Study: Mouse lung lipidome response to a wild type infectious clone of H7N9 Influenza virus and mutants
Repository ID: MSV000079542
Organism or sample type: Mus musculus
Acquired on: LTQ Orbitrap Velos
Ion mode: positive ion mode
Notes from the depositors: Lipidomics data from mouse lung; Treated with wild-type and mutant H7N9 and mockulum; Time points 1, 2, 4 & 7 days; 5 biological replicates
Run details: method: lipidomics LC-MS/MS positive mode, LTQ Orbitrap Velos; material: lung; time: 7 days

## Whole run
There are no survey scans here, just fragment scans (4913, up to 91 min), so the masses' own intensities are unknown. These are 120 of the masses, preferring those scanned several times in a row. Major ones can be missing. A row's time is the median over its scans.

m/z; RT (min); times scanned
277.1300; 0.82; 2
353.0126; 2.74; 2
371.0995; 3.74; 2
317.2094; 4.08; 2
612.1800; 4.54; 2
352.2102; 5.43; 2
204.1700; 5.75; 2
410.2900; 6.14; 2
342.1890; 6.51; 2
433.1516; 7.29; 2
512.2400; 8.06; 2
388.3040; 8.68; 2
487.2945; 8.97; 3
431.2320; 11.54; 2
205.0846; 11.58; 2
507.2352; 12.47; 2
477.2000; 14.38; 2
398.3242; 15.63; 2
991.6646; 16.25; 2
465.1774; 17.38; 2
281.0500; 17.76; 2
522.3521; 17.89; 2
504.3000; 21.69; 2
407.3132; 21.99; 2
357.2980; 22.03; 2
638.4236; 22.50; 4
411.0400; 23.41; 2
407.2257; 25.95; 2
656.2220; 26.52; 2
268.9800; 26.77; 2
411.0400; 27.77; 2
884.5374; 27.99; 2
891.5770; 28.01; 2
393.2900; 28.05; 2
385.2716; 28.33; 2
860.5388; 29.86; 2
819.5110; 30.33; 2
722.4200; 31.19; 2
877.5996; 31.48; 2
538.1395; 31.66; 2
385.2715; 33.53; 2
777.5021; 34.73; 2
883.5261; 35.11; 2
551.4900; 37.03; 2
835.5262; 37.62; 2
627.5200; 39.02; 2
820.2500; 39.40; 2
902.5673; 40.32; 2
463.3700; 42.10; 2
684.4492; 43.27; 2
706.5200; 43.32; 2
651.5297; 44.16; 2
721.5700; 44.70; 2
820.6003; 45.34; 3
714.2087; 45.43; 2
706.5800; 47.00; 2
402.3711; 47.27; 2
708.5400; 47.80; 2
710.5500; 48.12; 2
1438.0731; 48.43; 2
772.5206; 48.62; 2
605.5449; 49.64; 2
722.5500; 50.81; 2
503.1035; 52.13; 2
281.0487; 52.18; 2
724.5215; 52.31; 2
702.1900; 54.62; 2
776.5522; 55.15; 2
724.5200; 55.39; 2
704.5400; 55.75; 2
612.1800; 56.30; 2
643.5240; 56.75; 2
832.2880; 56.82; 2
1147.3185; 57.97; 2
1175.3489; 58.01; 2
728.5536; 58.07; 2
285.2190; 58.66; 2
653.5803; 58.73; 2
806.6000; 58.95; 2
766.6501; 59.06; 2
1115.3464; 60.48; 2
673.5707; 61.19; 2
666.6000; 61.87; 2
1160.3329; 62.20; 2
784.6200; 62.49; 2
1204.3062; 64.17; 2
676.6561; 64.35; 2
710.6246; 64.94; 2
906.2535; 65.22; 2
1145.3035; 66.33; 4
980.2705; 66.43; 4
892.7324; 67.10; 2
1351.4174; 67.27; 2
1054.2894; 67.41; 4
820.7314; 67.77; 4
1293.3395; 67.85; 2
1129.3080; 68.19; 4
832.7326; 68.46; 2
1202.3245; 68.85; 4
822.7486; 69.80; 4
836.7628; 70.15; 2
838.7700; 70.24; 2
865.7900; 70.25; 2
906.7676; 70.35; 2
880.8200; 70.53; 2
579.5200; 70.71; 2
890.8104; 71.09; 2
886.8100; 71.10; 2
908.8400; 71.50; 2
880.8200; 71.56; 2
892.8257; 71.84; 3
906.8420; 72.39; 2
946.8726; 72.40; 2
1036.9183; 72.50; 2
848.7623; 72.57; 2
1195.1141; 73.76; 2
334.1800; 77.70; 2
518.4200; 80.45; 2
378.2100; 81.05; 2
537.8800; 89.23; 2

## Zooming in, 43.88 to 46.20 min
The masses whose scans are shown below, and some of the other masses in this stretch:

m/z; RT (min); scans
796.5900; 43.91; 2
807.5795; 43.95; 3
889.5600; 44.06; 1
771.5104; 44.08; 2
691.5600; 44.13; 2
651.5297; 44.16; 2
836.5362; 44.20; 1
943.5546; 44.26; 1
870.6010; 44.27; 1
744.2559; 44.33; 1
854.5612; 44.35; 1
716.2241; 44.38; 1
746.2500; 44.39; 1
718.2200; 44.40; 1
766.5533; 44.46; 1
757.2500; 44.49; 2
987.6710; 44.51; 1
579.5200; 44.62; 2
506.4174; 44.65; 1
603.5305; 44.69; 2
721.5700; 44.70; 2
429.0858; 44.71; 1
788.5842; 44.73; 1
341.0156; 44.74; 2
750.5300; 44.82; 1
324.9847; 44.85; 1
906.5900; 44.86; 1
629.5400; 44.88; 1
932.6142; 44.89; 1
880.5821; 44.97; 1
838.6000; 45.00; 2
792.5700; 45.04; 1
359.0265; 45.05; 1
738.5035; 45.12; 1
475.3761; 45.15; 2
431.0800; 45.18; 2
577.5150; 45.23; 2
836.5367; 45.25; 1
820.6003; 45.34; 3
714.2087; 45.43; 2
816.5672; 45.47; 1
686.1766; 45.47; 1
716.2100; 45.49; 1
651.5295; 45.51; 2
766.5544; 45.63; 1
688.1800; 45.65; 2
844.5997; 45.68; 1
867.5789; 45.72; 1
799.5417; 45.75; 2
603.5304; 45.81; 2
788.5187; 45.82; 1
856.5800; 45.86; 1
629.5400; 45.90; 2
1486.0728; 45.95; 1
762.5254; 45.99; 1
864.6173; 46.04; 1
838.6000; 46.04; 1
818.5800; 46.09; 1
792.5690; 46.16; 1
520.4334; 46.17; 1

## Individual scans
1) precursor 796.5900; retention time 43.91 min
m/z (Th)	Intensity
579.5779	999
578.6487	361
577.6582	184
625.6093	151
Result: Best ion formula, uncertain: C42H85NO10P+. What was isolated is the M+2 isotope of that ion.

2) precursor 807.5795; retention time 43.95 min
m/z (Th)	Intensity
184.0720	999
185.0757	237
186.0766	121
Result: Likely the lipid PC 34:2;O2 (C42H80NO10P, [M+NH4]+). (p = 0.80).
Peaks:
- 184.0720 C5H15NO4P+

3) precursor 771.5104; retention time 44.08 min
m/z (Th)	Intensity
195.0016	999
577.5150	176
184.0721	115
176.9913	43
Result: Best ion formula, uncertain: C40H77NaO10P+.
Peaks:
- 176.9913 C3H7NaO5P+
- 195.0016 C3H9NaO6P+

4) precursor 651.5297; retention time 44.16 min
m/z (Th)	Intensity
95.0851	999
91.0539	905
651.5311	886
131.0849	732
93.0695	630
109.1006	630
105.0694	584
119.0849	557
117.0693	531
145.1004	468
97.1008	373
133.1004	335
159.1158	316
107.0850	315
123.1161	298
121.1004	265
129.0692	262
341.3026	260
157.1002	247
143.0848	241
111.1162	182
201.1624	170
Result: The ion is C43H71O4+. (p = 0.97). Likely class: Glycerolipids.
Peaks:
- 91.0539 C7H7+
- 93.0695 C7H9+
- 95.0851 C7H11+
- 97.1008 C7H13+
- 105.0694 C8H9+
- 107.0850 C8H11+
- 109.1006 C8H13+
- 111.1162 C8H15+
- 117.0693 C9H9+
- 119.0849 C9H11+
- 121.1004 C9H13+
- 123.1161 C9H15+
- 129.0692 C10H9+
- 131.0849 C10H11+
- 133.1004 C10H13+
- 143.0848 C11H11+
- 145.1004 C11H13+
- 157.1002 C12H13+
- 159.1158 C12H15+
- 201.1624 C15H21+
- 341.3026 C21H41O3+
- 651.5311 precursor

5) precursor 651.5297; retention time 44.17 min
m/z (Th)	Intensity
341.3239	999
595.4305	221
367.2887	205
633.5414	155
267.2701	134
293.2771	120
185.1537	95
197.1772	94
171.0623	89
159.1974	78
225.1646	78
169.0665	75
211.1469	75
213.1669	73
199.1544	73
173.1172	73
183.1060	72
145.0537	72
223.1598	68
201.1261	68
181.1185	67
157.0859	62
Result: The ion is C43H71O4+. A better scan would help confirm this. Much of the strong signal is not assigned to this ion.

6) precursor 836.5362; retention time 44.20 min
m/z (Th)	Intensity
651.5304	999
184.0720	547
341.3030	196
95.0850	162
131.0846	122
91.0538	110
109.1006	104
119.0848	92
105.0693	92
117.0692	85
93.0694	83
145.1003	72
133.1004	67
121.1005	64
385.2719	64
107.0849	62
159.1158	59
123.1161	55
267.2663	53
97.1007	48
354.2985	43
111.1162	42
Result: Lipid: PS 40:6 (C46H78NO10P, [M+H]+). Sum composition; the individual chains are not resolved.
Peaks:
- 91.0538 C7H7+
- 93.0694 C7H9+
- 95.0850 C7H11+
- 97.1007 C7H13+
- 105.0693 C8H9+
- 107.0849 C8H11+
- 109.1006 C8H13+
- 111.1162 C8H15+
- 117.0692 C9H9+
- 119.0848 C9H11+
- 121.1005 C9H13+
- 123.1161 C9H15+
- 131.0846 C10H11+
- 133.1004 C10H13+
- 145.1003 C11H13+
- 159.1158 C12H15+
- 267.2663 C18H35O+
- 341.3030 C21H41O3+
- 354.2985 C21H40NO3+
- 385.2719 C25H37O3+

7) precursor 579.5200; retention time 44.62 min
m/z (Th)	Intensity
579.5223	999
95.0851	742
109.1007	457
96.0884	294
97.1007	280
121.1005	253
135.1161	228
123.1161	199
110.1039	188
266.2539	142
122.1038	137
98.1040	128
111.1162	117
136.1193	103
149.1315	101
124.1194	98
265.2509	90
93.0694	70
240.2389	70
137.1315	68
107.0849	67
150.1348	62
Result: Fragments with one fitting formula: 149.1315 C11H17+, 137.1315 C10H17+, 135.1161 C10H15+, 123.1161 C9H15+, 121.1005 C9H13+, 111.1162 C8H15+, 109.1007 C8H13+, 107.0849 C8H11+, 97.1007 C7H13+, 95.0851 C7H11+, 93.0694 C7H9+. No formula scored well. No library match.

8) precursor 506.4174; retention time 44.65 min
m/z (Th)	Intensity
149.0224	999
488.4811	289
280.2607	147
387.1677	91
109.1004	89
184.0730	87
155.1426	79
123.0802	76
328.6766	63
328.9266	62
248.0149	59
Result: Fragments with one fitting formula: 155.1426 C10H19O+, 123.0802 C8H11O+, 109.1004 C8H13+. No formula scored well. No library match.

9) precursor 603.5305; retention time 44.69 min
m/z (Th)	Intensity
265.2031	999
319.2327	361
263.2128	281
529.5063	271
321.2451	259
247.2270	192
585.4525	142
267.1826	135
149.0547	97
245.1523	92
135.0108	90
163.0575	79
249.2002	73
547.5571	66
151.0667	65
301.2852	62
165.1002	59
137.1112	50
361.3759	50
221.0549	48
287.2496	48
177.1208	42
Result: The ion is C39H71O4+. A better scan would help confirm this.

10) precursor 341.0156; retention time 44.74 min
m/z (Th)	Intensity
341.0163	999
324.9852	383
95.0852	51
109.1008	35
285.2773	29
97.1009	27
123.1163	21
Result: Fragments with one fitting formula: 123.1163 C9H15+, 109.1008 C8H13+, 97.1009 C7H13+, 95.0852 C7H11+. Candidate ion formulas, none certain: C10H15O9P2+, score 0.36. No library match.

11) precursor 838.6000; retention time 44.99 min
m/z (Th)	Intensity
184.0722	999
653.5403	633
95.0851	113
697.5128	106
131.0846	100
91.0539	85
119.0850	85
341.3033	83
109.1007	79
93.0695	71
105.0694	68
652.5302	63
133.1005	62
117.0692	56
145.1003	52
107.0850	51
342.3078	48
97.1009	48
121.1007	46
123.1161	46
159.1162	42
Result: Fragments with one fitting formula: 145.1003 C11H13+, 133.1005 C10H13+, 131.0846 C10H11+, 119.0850 C9H11+, 117.0692 C9H9+, 109.1007 C8H13+, 107.0850 C8H11+, 105.0694 C8H9+, 95.0851 C7H11+, 93.0695 C7H9+, 91.0539 C7H7+. No formula scored well. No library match.

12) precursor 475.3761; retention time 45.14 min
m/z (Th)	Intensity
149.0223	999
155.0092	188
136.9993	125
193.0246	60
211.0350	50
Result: Best ion formula, uncertain: C30H51O4+. (p = 0.65).
Chance of each structure for C30H50O4 [M+H]+:
- 2-docosoxycarbonylbenzoic acid, CCCCCCCCCCCCCCCCCCCCCCOC(=O)c1ccccc1C(=O)O: 0.14
- Diundecyl phthalate, CCCCCCCCCCCOC(=O)c1ccccc1C(=O)OCCCCCCCCCCC: 0.12
- bis(9-methyldecyl) benzene-1,2-dicarboxylate, CC(C)CCCCCCCCOC(=O)c1ccccc1C(=O)OCCCCCCCCC(C)C: 0.05
- bis(2-ethylnonyl) benzene-1,2-dicarboxylate, CCCCCCCC(CC)COC(=O)c1ccccc1C(=O)OCC(CC)CCCCCCC: 0.03
- 2-(20-methylhenicosoxycarbonyl)benzoic acid, CC(C)CCCCCCCCCCCCCCCCCCCOC(=O)c1ccccc1C(=O)O: 0.03
- not listed: 0.63
Peaks:
- 149.0223 C8H5O3+

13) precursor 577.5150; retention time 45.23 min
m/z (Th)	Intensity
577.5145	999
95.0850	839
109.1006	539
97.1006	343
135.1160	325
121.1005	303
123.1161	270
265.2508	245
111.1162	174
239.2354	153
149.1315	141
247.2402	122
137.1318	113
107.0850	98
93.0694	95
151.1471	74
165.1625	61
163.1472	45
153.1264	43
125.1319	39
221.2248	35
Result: The ion is C37H69O4+. (p = 1.00).
Peaks:
- 93.0694 C7H9+
- 95.0850 C7H11+
- 97.1006 C7H13+
- 107.0850 C8H11+
- 109.1006 C8H13+
- 111.1162 C8H15+
- 121.1005 C9H13+
- 123.1161 C9H15+
- 125.1319 C9H17+
- 135.1160 C10H15+
- 137.1318 C10H17+
- 149.1315 C11H17+
- 151.1471 C11H19+
- 153.1264 C10H17O+
- 163.1472 C12H19+
- 165.1625 C12H21+
- 221.2248 C16H29+
- 239.2354 C16H31O+
- 247.2402 C18H31+
- 265.2508 C18H33O+
- 577.5145 precursor

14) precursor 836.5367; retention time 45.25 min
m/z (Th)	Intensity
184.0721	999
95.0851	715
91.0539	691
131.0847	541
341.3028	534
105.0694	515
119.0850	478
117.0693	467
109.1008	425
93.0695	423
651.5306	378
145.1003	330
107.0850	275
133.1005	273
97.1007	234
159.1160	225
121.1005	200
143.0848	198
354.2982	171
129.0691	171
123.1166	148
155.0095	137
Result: PS 40:6, C46H78NO10P, [M+H]+; phosphatidylserine by its class-specific fragments. Only the total of carbons and double bonds is known.
Peaks:
- 91.0539 C7H7+
- 93.0695 C7H9+
- 95.0851 C7H11+
- 97.1007 C7H13+
- 105.0694 C8H9+
- 107.0850 C8H11+
- 109.1008 C8H13+
- 117.0693 C9H9+
- 119.0850 C9H11+
- 121.1005 C9H13+
- 123.1166 C9H15+
- 129.0691 C10H9+
- 131.0847 C10H11+
- 133.1005 C10H13+
- 143.0848 C11H11+
- 145.1003 C11H13+
- 155.0095 C3H8O5P+
- 159.1160 C12H15+
- 341.3028 C21H41O3+
- 354.2982 C21H40NO3+

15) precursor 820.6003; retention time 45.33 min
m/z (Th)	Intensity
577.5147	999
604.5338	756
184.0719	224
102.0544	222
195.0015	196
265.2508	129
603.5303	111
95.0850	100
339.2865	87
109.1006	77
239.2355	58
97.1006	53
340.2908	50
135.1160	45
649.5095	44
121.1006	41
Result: Best ion formula, uncertain: C44H87NO10P+. (p = 0.59).
Peaks:
- 95.0850 C7H11+
- 97.1006 C7H13+
- 109.1006 C8H13+
- 121.1006 C9H13+
- 135.1160 C10H15+
- 184.0719 C5H15NO4P+
- 239.2355 C16H31O+
- 265.2508 C18H33O+
- 339.2865 C21H39O3+
- 577.5147 C37H69O4+
- 603.5303 C39H71O4+

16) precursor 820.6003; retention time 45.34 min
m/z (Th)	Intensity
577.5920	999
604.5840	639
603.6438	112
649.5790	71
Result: Best ion formula, uncertain: C44H87NO10P+. A better scan would help confirm this.

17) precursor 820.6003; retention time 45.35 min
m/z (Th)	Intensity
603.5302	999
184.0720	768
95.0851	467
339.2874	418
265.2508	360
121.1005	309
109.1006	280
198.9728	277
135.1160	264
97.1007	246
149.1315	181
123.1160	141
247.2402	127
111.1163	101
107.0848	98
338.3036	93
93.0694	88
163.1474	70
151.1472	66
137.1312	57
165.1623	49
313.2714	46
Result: Best ion formula, uncertain: C44H87NO10P+. (p = 0.76).
Peaks:
- 93.0694 C7H9+
- 95.0851 C7H11+
- 97.1007 C7H13+
- 107.0848 C8H11+
- 109.1006 C8H13+
- 111.1163 C8H15+
- 121.1005 C9H13+
- 123.1160 C9H15+
- 135.1160 C10H15+
- 137.1312 C10H17+
- 149.1315 C11H17+
- 151.1472 C11H19+
- 163.1474 C12H19+
- 165.1623 C12H21+
- 184.0720 C5H15NO4P+
- 247.2402 C18H31+
- 265.2508 C18H33O+
- 313.2714 C19H37O3+
- 338.3036 C21H40NO2+
- 339.2874 C21H39O3+
- 603.5302 C39H71O4+

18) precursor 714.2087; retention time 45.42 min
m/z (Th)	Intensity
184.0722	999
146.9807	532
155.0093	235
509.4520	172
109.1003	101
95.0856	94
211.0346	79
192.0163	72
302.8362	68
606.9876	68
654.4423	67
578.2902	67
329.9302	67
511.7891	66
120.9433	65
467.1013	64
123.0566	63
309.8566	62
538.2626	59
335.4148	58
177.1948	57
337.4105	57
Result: Fragments with one fitting formula: 109.1003 C8H13+, 95.0856 C7H11+. No formula scored well. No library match.

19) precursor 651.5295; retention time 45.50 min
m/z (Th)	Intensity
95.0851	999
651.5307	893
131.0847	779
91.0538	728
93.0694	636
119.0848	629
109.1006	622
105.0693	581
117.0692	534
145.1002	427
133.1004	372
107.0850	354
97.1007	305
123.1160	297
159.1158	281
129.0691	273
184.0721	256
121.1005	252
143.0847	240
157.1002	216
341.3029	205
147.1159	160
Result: Likely formula C43H72O5 ([M+H-H2O]+, ion C43H71O4+). (p = 0.95).
Peaks:
- 91.0538 C7H7+
- 93.0694 C7H9+
- 95.0851 C7H11+
- 97.1007 C7H13+
- 105.0693 C8H9+
- 107.0850 C8H11+
- 109.1006 C8H13+
- 117.0692 C9H9+
- 119.0848 C9H11+
- 121.1005 C9H13+
- 123.1160 C9H15+
- 129.0691 C10H9+
- 131.0847 C10H11+
- 133.1004 C10H13+
- 143.0847 C11H11+
- 145.1002 C11H13+
- 147.1159 C11H15+
- 157.1002 C12H13+
- 159.1158 C12H15+
- 341.3029 C21H41O3+
- 651.5307 precursor

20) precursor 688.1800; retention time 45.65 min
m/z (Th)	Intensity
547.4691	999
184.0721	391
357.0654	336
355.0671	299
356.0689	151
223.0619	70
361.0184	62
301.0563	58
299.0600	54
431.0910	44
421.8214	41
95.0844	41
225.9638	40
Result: Reads as siloxane background ion. A better scan would help confirm this. (p = 0.93)

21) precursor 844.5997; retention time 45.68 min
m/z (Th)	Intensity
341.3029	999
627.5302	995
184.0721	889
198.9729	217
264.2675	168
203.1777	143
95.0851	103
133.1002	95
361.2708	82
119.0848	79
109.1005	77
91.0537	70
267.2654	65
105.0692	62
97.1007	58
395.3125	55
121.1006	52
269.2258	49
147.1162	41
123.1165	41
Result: Likely formula C46H86NO10P ([M+H]+, ion C46H87NO10P+). (p = 0.75).
Peaks:
- 91.0537 C7H7+
- 95.0851 C7H11+
- 97.1007 C7H13+
- 105.0692 C8H9+
- 109.1005 C8H13+
- 119.0848 C9H11+
- 121.1006 C9H13+
- 123.1165 C9H15+
- 133.1002 C10H13+
- 147.1162 C11H15+
- 184.0721 C5H15NO4P+
- 203.1777 C15H23+
- 264.2675 C18H34N+
- 267.2654 C18H35O+
- 269.2258 C20H29+
- 341.3029 C21H41O3+
- 361.2708 C23H37O3+
- 395.3125 C24H43O4+
- 627.5302 C41H71O4+

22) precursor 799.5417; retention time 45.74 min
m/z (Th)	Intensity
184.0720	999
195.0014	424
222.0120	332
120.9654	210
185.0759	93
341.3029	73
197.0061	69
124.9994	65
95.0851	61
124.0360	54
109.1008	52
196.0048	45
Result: Fragments with one fitting formula: 109.1008 C8H13+, 95.0851 C7H11+. No formula scored well. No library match.

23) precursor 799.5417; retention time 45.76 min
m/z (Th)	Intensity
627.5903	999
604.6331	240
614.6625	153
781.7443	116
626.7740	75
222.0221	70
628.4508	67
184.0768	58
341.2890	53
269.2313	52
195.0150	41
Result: Best ion formula, uncertain: C44H80O10P+.

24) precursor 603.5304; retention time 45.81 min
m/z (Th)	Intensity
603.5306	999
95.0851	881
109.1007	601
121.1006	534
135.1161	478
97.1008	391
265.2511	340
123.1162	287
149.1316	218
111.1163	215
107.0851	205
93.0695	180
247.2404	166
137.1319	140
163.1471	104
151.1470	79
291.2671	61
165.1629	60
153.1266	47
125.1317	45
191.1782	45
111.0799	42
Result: The ion is C39H71O4+. (p = 1.00). Likely class: Glycerolipids.
Peaks:
- 93.0695 C7H9+
- 95.0851 C7H11+
- 97.1008 C7H13+
- 107.0851 C8H11+
- 109.1007 C8H13+
- 111.0799 C7H11O+
- 111.1163 C8H15+
- 121.1006 C9H13+
- 123.1162 C9H15+
- 125.1317 C9H17+
- 135.1161 C10H15+
- 137.1319 C10H17+
- 149.1316 C11H17+
- 151.1470 C11H19+
- 153.1266 C10H17O+
- 163.1471 C12H19+
- 165.1629 C12H21+
- 191.1782 C14H23+
- 247.2404 C18H31+
- 265.2511 C18H33O+
- 291.2671 C20H35O+
- 603.5306 precursor

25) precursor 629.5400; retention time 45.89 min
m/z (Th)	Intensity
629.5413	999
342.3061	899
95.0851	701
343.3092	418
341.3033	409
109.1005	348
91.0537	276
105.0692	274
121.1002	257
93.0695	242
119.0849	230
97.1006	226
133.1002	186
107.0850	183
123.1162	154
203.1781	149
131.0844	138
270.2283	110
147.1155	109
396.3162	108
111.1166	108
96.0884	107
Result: Fragments with one fitting formula: 147.1155 C11H15+, 133.1002 C10H13+, 131.0844 C10H11+, 123.1162 C9H15+, 121.1002 C9H13+, 119.0849 C9H11+, 111.1166 C8H15+, 109.1005 C8H13+, 107.0850 C8H11+, 105.0692 C8H9+, 97.1006 C7H13+, 95.0851 C7H11+, 93.0695 C7H9+, 91.0537 C7H7+. Commonly read as 91.0537 (benzyl or tropylium), though other structures fit. No formula scored well. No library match.

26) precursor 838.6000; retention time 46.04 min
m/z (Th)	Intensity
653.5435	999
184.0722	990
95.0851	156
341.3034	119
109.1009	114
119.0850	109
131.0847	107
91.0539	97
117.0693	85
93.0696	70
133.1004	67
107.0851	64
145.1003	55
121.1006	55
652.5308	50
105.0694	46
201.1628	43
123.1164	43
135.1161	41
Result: Fragments with one fitting formula: 145.1003 C11H13+, 133.1004 C10H13+, 131.0847 C10H11+, 121.1006 C9H13+, 119.0850 C9H11+, 117.0693 C9H9+, 109.1009 C8H13+, 107.0851 C8H11+, 95.0851 C7H11+, 93.0696 C7H9+, 91.0539 C7H7+. No formula scored well. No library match.

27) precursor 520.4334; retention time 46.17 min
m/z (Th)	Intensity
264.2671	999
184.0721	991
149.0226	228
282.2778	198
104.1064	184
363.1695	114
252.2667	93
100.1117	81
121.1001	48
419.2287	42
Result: Fragments with one fitting formula: 104.1064 C5H14NO+, 100.1117 C6H14N+. Commonly read as 104.1064 (choline), though other structures fit. No formula scored well. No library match.

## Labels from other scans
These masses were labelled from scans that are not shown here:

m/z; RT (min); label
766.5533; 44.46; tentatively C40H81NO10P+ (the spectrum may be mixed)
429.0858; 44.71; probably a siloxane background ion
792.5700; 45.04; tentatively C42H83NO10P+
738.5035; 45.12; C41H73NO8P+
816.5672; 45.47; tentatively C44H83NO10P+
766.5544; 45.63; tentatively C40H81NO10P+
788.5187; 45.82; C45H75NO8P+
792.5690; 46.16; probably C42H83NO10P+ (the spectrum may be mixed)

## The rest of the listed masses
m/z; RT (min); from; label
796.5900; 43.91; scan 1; perhaps an isotope peak of C42H85NO10P+
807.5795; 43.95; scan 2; likely PC 34:2;O2, C42H80NO10P [M+NH4]+
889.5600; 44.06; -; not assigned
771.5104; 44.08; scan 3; tentatively C40H77NaO10P+
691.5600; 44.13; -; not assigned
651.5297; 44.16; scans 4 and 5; C43H71O4+
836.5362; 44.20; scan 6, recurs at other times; PS 40:6, C46H78NO10P [M+H]+ (perhaps background, or a peak's tail)
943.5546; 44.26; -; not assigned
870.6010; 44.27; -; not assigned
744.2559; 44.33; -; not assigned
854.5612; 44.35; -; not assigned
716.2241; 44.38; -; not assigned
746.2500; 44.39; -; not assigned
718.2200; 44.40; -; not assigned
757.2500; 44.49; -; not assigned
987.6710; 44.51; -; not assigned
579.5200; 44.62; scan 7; not assigned
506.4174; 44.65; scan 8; not assigned
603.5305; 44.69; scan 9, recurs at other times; probably C39H71O4+ (perhaps background, or a peak's tail)
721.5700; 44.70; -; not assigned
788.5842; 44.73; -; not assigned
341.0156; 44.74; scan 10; not assigned
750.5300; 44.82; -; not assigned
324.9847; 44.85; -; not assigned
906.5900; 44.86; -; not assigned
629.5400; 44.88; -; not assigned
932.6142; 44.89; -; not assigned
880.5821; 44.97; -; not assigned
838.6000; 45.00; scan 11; not assigned
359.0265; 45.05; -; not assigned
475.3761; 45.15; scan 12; tentatively C30H51O4+
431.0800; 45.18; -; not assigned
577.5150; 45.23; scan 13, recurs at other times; C37H69O4+ (perhaps background, or a peak's tail)
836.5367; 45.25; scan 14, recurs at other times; PS 40:6, C46H78NO10P [M+H]+ (perhaps background, or a peak's tail)
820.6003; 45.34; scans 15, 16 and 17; tentatively C44H87NO10P+
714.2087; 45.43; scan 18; not assigned
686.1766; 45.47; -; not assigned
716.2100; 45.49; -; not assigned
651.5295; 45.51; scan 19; probably C43H72O5 [M+H-H2O]+
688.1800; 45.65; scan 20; probably a siloxane background ion
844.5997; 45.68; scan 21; probably C46H86NO10P [M+H]+
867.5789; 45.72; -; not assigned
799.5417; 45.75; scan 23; tentatively C44H80O10P+
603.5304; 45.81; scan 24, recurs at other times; C39H71O4+ (perhaps background, or a peak's tail)
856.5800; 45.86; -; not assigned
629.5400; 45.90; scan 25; not assigned
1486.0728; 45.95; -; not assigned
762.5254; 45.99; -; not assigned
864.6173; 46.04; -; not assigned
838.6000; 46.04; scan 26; not assigned
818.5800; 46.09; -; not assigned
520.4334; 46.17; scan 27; not assigned